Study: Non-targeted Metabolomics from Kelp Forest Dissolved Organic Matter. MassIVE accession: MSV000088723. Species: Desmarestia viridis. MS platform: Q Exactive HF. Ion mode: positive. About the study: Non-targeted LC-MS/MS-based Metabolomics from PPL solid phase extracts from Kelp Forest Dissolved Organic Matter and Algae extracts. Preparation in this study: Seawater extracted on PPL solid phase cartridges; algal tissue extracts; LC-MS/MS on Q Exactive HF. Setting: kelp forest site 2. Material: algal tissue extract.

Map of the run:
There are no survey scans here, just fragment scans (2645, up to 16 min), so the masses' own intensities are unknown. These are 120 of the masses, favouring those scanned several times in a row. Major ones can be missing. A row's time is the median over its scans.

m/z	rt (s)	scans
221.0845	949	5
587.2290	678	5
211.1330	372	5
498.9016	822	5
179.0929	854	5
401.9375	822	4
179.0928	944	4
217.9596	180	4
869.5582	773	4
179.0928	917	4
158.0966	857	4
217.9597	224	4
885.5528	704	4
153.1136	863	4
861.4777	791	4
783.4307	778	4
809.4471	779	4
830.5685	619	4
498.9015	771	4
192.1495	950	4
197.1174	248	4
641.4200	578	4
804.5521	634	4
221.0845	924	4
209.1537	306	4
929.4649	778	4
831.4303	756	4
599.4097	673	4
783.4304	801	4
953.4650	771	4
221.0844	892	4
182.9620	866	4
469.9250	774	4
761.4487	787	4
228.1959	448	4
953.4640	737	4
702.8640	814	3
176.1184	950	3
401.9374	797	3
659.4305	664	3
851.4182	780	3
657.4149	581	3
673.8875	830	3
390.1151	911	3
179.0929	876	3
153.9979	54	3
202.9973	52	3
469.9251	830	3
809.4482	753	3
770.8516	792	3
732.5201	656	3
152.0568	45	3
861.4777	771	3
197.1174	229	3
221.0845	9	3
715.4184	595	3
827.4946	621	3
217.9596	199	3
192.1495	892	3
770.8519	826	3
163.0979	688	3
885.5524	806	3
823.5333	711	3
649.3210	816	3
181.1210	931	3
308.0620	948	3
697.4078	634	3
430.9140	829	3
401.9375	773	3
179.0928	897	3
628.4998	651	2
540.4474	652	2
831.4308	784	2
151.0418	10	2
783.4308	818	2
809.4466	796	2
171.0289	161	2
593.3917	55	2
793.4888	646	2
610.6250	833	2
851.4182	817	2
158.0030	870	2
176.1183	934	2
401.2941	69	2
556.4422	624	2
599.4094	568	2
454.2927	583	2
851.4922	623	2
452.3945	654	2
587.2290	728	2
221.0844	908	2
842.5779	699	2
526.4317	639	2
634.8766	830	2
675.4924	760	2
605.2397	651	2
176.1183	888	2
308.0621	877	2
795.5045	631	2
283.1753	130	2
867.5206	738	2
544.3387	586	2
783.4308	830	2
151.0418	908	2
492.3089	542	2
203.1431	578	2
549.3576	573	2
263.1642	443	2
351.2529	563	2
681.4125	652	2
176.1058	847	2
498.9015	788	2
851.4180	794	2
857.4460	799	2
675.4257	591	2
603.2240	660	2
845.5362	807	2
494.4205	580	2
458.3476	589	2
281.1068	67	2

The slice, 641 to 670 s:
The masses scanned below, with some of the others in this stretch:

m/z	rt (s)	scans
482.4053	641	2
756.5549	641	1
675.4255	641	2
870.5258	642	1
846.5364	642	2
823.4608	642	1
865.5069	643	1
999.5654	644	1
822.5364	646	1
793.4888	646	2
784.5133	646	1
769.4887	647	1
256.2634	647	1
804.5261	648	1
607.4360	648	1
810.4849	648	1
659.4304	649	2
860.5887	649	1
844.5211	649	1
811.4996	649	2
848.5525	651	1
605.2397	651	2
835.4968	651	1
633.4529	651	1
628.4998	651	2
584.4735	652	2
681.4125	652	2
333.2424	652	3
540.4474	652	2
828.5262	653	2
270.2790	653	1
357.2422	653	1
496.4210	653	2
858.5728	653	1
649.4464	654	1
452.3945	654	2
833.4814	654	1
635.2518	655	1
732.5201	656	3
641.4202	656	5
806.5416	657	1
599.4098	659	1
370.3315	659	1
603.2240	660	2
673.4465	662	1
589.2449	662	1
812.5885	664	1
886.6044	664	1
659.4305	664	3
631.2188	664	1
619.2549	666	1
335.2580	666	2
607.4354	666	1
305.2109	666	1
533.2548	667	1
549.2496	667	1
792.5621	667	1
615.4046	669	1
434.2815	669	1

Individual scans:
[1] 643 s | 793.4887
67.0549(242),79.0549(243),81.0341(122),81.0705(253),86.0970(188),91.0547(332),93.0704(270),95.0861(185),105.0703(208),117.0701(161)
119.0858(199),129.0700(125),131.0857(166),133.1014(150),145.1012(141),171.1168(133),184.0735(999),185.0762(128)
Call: By mass alone: 133.1014 C10H13+, 131.0857 C10H11+, 129.0700 C10H9+, 119.0858 C9H11+, 117.0701 C9H9+, 105.0703 C8H9+, 95.0861 C7H11+, 93.0704 C7H9+, 91.0547 C7H7+, 86.0970 C5H12N+, 81.0705 C6H9+, 81.0341 C5H5O+, 79.0549 C6H7+, 67.0549 C5H7+. Formula: undetermined. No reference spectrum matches.

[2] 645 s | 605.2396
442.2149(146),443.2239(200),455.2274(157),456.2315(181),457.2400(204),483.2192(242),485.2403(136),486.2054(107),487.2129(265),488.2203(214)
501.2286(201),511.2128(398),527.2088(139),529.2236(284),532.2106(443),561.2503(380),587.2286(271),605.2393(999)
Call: Likely formula C35H32N4O6 ([M+H]+, ion C35H33N4O6+).

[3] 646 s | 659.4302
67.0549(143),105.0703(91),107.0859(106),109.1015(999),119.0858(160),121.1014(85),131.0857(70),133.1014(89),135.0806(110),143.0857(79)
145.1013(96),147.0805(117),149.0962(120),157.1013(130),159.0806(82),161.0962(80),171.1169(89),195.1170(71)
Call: Neutral formula C42H58O6 ([M+H]+); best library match Fucoxanthin, SMILES C(C)(C=CC=C(C)C(=O)CC12OC1(C)CC(O)CC2(C)C)=CC=CC=C(C)C=CC=C(C)C=C=C1C(C)(C)CC(OC(C)=O)CC1(C)O. Isomers are not excluded.
Assigned peaks: 67.0549 C5H7+; 105.0703 C8H9+; 107.0859 C8H11+; 109.1015 C8H13+; 119.0858 C9H11+; 121.1014 C9H13+; 131.0857 C10H11+; 133.1014 C10H13+; 135.0806 C9H11O+; 143.0857 C11H11+; 145.1013 C11H13+; 147.0805 C10H11O+; 149.0962 C10H13O+; 157.1013 C12H13+; 159.0806 C11H11O+; 161.0962 C11H13O+; 171.1169 C13H15+; 195.1170 C15H15+

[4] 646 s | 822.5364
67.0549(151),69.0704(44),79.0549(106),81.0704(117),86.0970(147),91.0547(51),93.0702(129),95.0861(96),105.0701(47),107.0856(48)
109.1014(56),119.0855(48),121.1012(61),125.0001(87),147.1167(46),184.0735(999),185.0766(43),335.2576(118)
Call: By mass alone: 121.1012 C9H13+, 109.1014 C8H13+, 95.0861 C7H11+, 93.0702 C7H9+, 91.0547 C7H7+, 86.0970 C5H12N+, 81.0704 C6H9+, 79.0549 C6H7+, 67.0549 C5H7+. Formula: undetermined. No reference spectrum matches.

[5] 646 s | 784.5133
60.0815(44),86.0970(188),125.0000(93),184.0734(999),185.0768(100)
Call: A weak lead: PC 34:5;O2, C42H74NO10P, [M+H]+. (p = 0.61).
Assigned peaks: 60.0815 C3H10N+; 86.0970 C5H12N+; 125.0000 C2H6O4P+; 184.0734 C5H15NO4P+

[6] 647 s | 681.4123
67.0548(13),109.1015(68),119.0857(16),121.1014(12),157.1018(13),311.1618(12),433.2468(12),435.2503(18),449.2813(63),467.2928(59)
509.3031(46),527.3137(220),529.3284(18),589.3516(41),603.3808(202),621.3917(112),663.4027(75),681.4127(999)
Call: Comes out with scan 3, and the two masses fit one molecule, C42H58O6, as [M+H]+ there and [M+Na]+ here. [M+Na]+ of C42H58O6, probably Fucoxanthin, CC(=O)OC1CC(C)(C)C(=C=CC(C)=CC=CC(C)=CC=CC=C(C)C=CC=C(C)C(=O)CC23OC2(C)CC(O)CC3(C)C)C(C)(O)C1. (p = 0.84). Class: Prenol lipids.
Assigned peaks: 67.0548 C5H7+; 109.1015 C8H13+; 119.0857 C9H11+; 121.1014 C9H13+; 157.1018 C12H13+; 467.2928 C31H40NaO2+; 509.3031 C33H42NaO3+; 527.3137 C33H44NaO4+; 589.3516 C35H50NaO6+ loss of C7H8; 663.4027 C42H56NaO5+ loss of H2O; 681.4127 C42H58NaO6+ precursor
Ranked candidates for C42H58O6 [M+Na]+: 0.84 Fucoxanthin, CC(=O)OC1CC(C)(C)C(=C=CC(C)=CC=CC(C)=CC=CC=C(C)C=CC=C(C)C(=O)CC23OC2(C)CC(O)CC3(C)C)C(C)(O)C1; 0.16 something else

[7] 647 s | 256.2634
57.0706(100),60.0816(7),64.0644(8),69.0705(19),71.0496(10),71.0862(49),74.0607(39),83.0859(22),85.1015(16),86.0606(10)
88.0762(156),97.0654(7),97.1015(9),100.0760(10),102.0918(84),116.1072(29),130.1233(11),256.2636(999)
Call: [M+H]+ of Palmitamide (C16H33NO); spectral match. CCCCCCCCCCCCCCCC(N)=O In shorthand, FA 16:0 amide. The spectrum does not place double bonds or branches.
Assigned peaks: 57.0706 C4H9+; 69.0705 C5H9+; 71.0496 C4H7O+; 71.0862 C5H11+; 74.0607 C3H8NO+; 83.0859 C6H11+; 85.1015 C6H13+; 86.0606 C4H8NO+; 88.0762 C4H10NO+; 97.0654 C6H9O+; 97.1015 C7H13+; 100.0760 C5H10NO+; 102.0918 C5H12NO+; 116.1072 C6H14NO+; 130.1233 C7H16NO+; 256.2636 C16H34NO+ precursor

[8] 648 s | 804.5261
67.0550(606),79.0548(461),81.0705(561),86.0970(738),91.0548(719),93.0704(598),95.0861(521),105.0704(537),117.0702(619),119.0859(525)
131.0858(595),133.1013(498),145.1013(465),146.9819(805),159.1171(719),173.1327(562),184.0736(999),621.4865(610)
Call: By mass alone: 173.1327 C13H17+, 159.1171 C12H15+, 145.1013 C11H13+, 133.1013 C10H13+, 131.0858 C10H11+, 119.0859 C9H11+, 117.0702 C9H9+, 105.0704 C8H9+, 95.0861 C7H11+, 93.0704 C7H9+, 91.0548 C7H7+, 86.0970 C5H12N+, 81.0705 C6H9+, 79.0548 C6H7+. Formula: undetermined. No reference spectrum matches.

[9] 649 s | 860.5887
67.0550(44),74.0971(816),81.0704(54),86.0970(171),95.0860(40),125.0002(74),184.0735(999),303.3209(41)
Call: By mass alone: 86.0970 C5H12N+, 81.0704 C6H9+, 74.0971 C4H12N+. Formula: undetermined. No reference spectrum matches.

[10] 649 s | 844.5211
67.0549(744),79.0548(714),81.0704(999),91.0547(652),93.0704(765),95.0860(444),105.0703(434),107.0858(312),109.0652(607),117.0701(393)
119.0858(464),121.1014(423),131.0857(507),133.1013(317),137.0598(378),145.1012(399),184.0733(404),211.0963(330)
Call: By mass alone: 133.1013 C10H13+, 131.0857 C10H11+, 121.1014 C9H13+, 119.0858 C9H11+, 117.0701 C9H9+, 109.0652 C7H9O+, 107.0858 C8H11+, 105.0703 C8H9+, 95.0860 C7H11+, 93.0704 C7H9+, 91.0547 C7H7+, 81.0704 C6H9+, 79.0548 C6H7+, 67.0549 C5H7+. Formula: undetermined. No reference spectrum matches.

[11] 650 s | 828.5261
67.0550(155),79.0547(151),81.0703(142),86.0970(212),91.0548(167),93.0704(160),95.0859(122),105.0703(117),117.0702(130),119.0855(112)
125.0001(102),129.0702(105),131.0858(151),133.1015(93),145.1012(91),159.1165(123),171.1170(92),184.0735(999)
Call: By mass alone: 171.1170 C13H15+, 133.1015 C10H13+, 131.0858 C10H11+, 129.0702 C10H9+, 117.0702 C9H9+, 105.0703 C8H9+, 95.0859 C7H11+, 93.0704 C7H9+, 91.0548 C7H7+, 86.0970 C5H12N+, 81.0703 C6H9+, 79.0547 C6H7+. Formula: undetermined. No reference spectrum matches.

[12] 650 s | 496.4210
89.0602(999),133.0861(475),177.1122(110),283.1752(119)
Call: Likely formula C26H54O7 ([M+NH4]+, ion C26H58NO7+). (p = 0.90). Class: Organooxygen compounds.
Assigned peaks: 283.1752 C12H27O7+

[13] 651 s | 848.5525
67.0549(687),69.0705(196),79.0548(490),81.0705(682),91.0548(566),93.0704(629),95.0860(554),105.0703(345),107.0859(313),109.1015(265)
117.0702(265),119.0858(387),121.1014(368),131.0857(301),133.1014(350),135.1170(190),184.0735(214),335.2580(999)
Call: By mass alone: 135.1170 C10H15+, 133.1014 C10H13+, 131.0857 C10H11+, 121.1014 C9H13+, 119.0858 C9H11+, 117.0702 C9H9+, 109.1015 C8H13+, 107.0859 C8H11+, 105.0703 C8H9+, 95.0860 C7H11+, 93.0704 C7H9+, 91.0548 C7H7+, 81.0705 C6H9+, 79.0548 C6H7+, 69.0705 C5H9+, 67.0549 C5H7+. Formula: undetermined. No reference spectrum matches.

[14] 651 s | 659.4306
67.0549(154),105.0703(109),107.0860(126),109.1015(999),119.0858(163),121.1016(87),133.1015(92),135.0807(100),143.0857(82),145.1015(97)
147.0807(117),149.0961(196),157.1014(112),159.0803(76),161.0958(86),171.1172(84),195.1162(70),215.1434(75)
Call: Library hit: Fucoxanthin; C42H58O6; [M+H]+; CC(=O)OC1CC(C)(C)C(=C=CC(C)=CC=CC(C)=CC=CC=C(C)C=CC=C(C)C(=O)CC23OC2(C)CC(O)CC3(C)C)C(C)(O)C1.
Assigned peaks: 67.0549 C5H7+; 105.0703 C8H9+; 107.0860 C8H11+; 109.1015 C8H13+; 119.0858 C9H11+; 121.1016 C9H13+; 133.1015 C10H13+; 135.0807 C9H11O+; 143.0857 C11H11+; 145.1015 C11H13+; 147.0807 C10H11O+; 149.0961 C10H13O+; 157.1014 C12H13+; 159.0803 C11H11O+; 161.0958 C11H13O+; 171.1172 C13H15+; 215.1434 C15H19O+

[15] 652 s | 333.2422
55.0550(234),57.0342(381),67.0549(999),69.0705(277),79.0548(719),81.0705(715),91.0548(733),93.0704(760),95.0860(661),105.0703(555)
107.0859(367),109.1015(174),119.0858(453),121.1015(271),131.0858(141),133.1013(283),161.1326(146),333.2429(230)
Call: The ion is C21H33O3+. (p = 1.00).
Assigned peaks: 55.0550 C4H7+; 57.0342 C3H5O+; 67.0549 C5H7+; 69.0705 C5H9+; 79.0548 C6H7+; 81.0705 C6H9+; 91.0548 C7H7+; 93.0704 C7H9+; 95.0860 C7H11+; 105.0703 C8H9+; 107.0859 C8H11+; 109.1015 C8H13+; 119.0858 C9H11+; 121.1015 C9H13+; 131.0858 C10H11+; 133.1013 C10H13+; 161.1326 C12H17+; 333.2429 C21H33O3+ precursor

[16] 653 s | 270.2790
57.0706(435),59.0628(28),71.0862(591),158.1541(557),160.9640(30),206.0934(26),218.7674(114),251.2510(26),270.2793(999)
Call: Likely formula C17H35NO ([M+H]+, ion C17H36NO+). (p = 0.97).
Assigned peaks: 57.0706 C4H9+; 71.0862 C5H11+; 158.1541 C9H20NO+; 270.2793 C17H36NO+ precursor
Ranked candidates for C17H35NO [M+H]+: 0.28 N,N-bis(2-ethylhexyl)formamide, CCCCC(CC)CN(C=O)CC(CC)CCCC; 0.06 N,N-dioctylformamide, CCCCCCCCN(C=O)CCCCCCCC; 0.04 N-octylnonanamide, CCCCCCCCNC(=O)CCCCCCCC; 0.62 something else

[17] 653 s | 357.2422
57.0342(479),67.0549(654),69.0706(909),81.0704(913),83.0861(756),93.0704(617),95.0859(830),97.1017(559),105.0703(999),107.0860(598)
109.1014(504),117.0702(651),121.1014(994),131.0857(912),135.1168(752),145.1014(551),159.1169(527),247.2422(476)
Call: Ranked ion formulas (unconfirmed): C23H33O3+, score 0.82. If C23H33O3+: fragments: 159.1169 C12H15+, 145.1014 C11H13+, 135.1168 C10H15+, 131.0857 C10H11+, 121.1014 C9H13+, 117.0702 C9H9+, 109.1014 C8H13+, 107.0860 C8H11+, 105.0703 C8H9+, 97.1017 C7H13+, 95.0859 C7H11+, 93.0704 C7H9+, 83.0861 C6H11+, 81.0704 C6H9+, 69.0706 C5H9+, 67.0549 C5H7+, 57.0342 C3H5O+. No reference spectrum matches.

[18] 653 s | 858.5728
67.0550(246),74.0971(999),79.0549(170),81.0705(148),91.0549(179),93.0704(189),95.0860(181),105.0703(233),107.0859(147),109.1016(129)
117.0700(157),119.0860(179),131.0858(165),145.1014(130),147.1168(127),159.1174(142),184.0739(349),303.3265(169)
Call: By mass alone: 159.1174 C12H15+, 145.1014 C11H13+, 131.0858 C10H11+, 119.0860 C9H11+, 117.0700 C9H9+, 109.1016 C8H13+, 107.0859 C8H11+, 105.0703 C8H9+, 95.0860 C7H11+, 93.0704 C7H9+, 91.0549 C7H7+, 81.0705 C6H9+, 79.0549 C6H7+, 74.0971 C4H12N+. Formula: undetermined. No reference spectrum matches.

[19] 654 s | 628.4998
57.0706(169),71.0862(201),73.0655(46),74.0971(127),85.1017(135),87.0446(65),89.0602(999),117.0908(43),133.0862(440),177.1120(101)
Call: The ion is C32H70NO10+. (p = 0.99).
Assigned peaks: 57.0706 C4H9+; 71.0862 C5H11+; 73.0655 C4H9O+; 85.1017 C6H13+; 87.0446 C4H7O2+; 89.0602 C4H9O2+; 117.0908 C6H13O2+; 133.0862 C6H13O3+; 177.1120 C8H17O4+

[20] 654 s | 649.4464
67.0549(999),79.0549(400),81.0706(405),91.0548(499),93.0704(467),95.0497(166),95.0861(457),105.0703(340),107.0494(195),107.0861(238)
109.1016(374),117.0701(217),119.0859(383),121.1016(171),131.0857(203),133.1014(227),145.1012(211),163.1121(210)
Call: Ranked ion formulas (unconfirmed): C41H61O6+, score 0.79. Top candidate: [M+H]+ of C41H60O6. If C41H61O6+: peaks explained: 163.1121 C11H15O+, 145.1012 C11H13+, 133.1014 C10H13+, 131.0857 C10H11+, 121.1016 C9H13+, 119.0859 C9H11+, 117.0701 C9H9+, 109.1016 C8H13+, 107.0861 C8H11+, 107.0494 C7H7O+, 105.0703 C8H9+, 95.0861 C7H11+, 95.0497 C6H7O+, 93.0704 C7H9+, 91.0548 C7H7+, 81.0706 C6H9+, 79.0549 C6H7+, 67.0549 C5H7+. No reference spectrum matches. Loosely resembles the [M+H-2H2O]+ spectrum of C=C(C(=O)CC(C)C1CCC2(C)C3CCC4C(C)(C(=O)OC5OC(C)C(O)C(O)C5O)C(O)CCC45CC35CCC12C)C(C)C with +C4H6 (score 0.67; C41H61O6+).

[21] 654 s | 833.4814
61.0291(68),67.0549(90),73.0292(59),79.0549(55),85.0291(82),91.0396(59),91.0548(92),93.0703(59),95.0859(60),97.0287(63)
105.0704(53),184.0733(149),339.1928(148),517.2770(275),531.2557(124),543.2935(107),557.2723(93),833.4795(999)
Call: By mass alone: 105.0704 C8H9+, 97.0287 C5H5O2+, 95.0859 C7H11+, 93.0703 C7H9+, 91.0548 C7H7+, 91.0396 C3H7O3+, 85.0291 C4H5O2+, 79.0549 C6H7+, 67.0549 C5H7+. Formula: undetermined. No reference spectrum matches.

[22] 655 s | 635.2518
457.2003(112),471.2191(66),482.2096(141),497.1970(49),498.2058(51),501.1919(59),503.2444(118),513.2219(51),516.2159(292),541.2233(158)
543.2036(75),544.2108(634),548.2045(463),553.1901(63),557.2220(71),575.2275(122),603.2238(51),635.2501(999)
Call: Formula: undetermined. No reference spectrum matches.

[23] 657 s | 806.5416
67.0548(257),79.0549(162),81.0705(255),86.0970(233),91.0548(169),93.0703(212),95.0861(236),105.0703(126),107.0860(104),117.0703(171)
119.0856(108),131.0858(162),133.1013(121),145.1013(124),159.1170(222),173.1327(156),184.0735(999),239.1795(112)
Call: By mass alone: 173.1327 C13H17+, 159.1170 C12H15+, 145.1013 C11H13+, 133.1013 C10H13+, 131.0858 C10H11+, 119.0856 C9H11+, 117.0703 C9H9+, 107.0860 C8H11+, 105.0703 C8H9+, 95.0861 C7H11+, 93.0703 C7H9+, 91.0548 C7H7+, 86.0970 C5H12N+, 81.0705 C6H9+, 79.0549 C6H7+, 67.0548 C5H7+. Formula: undetermined. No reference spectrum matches.

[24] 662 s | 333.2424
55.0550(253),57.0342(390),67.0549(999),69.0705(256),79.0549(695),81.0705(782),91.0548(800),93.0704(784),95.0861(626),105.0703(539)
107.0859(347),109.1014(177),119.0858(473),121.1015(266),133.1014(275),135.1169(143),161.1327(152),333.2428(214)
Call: The ion is C21H33O3+. (p = 1.00).
Assigned peaks: 55.0550 C4H7+; 57.0342 C3H5O+; 67.0549 C5H7+; 69.0705 C5H9+; 79.0549 C6H7+; 81.0705 C6H9+; 91.0548 C7H7+; 93.0704 C7H9+; 95.0861 C7H11+; 105.0703 C8H9+; 107.0859 C8H11+; 109.1014 C8H13+; 119.0858 C9H11+; 121.1015 C9H13+; 133.1014 C10H13+; 135.1169 C10H15+; 161.1327 C12H17+; 333.2428 C21H33O3+ precursor

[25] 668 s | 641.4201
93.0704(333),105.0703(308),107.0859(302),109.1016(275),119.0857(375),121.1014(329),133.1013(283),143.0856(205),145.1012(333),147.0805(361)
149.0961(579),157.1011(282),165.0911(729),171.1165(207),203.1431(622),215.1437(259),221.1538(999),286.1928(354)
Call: The ion is C42H57O5+. (p = 0.95).
Assigned peaks: 93.0704 C7H9+; 105.0703 C8H9+; 107.0859 C8H11+; 109.1016 C8H13+; 119.0857 C9H11+; 121.1014 C9H13+; 133.1013 C10H13+; 143.0856 C11H11+; 145.1012 C11H13+; 147.0805 C10H11O+; 149.0961 C10H13O+; 157.1011 C12H13+; 165.0911 C10H13O2+; 171.1165 C13H15+; 203.1431 C14H19O+; 215.1437 C15H19O+; 221.1538 C14H21O2+; 286.1928 C19H26O2+•

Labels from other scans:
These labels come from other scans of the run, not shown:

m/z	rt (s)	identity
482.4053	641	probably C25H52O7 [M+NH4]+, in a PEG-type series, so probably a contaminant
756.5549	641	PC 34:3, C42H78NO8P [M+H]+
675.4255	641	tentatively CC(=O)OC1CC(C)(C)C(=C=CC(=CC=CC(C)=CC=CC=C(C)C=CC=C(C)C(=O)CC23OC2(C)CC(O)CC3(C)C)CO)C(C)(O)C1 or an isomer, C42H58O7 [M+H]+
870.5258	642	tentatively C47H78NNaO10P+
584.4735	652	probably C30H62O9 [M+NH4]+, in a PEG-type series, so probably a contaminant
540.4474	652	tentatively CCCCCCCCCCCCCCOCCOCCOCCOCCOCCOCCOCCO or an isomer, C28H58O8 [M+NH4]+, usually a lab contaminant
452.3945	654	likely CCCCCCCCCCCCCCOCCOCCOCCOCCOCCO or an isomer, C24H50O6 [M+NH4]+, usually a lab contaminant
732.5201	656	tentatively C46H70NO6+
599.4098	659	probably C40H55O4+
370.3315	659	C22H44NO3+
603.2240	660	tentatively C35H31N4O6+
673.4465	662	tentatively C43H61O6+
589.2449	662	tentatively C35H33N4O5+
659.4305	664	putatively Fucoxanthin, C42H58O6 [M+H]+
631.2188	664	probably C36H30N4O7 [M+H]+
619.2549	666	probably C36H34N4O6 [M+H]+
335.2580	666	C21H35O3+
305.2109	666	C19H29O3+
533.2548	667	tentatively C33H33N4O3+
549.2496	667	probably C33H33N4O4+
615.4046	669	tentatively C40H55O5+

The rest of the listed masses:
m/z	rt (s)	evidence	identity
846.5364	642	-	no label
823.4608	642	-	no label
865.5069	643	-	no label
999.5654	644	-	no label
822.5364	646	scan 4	no label
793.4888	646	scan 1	no label
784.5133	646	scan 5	tentatively PC 34:5;O2, C42H74NO10P [M+H]+
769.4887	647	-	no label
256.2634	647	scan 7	putatively Palmitamide or an isomer, C16H33NO [M+H]+, usually a lab contaminant
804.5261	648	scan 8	no label
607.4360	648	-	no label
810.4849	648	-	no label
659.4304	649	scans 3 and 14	putatively Fucoxanthin, C42H58O6 [M+H]+
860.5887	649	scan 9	no label
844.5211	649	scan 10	no label
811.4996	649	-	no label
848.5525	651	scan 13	no label
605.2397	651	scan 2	probably C35H32N4O6 [M+H]+
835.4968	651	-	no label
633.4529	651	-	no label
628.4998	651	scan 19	C32H70NO10+, in a PEG-type series, so probably a contaminant
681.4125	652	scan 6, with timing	probably [M+Na]+ of the molecule that gives 659.4304 (putatively Fucoxanthin)
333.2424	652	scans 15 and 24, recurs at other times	C21H33O3+ (perhaps background, or a peak's tail)
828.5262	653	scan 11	no label
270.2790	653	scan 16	probably C17H35NO [M+H]+
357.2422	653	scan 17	no label
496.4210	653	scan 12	probably C26H54O7 [M+NH4]+, in a PEG-type series, so probably a contaminant
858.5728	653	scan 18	no label
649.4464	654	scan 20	no label
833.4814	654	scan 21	no label
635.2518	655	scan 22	no label
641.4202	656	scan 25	C42H57O5+
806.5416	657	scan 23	no label
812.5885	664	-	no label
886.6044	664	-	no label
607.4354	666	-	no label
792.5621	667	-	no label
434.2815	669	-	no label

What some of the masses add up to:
- At 649 s, 2 masses probably come from one molecule, putatively Fucoxanthin (C42H58O6): 659.4304 [M+H]+ and 681.4125 [M+Na]+.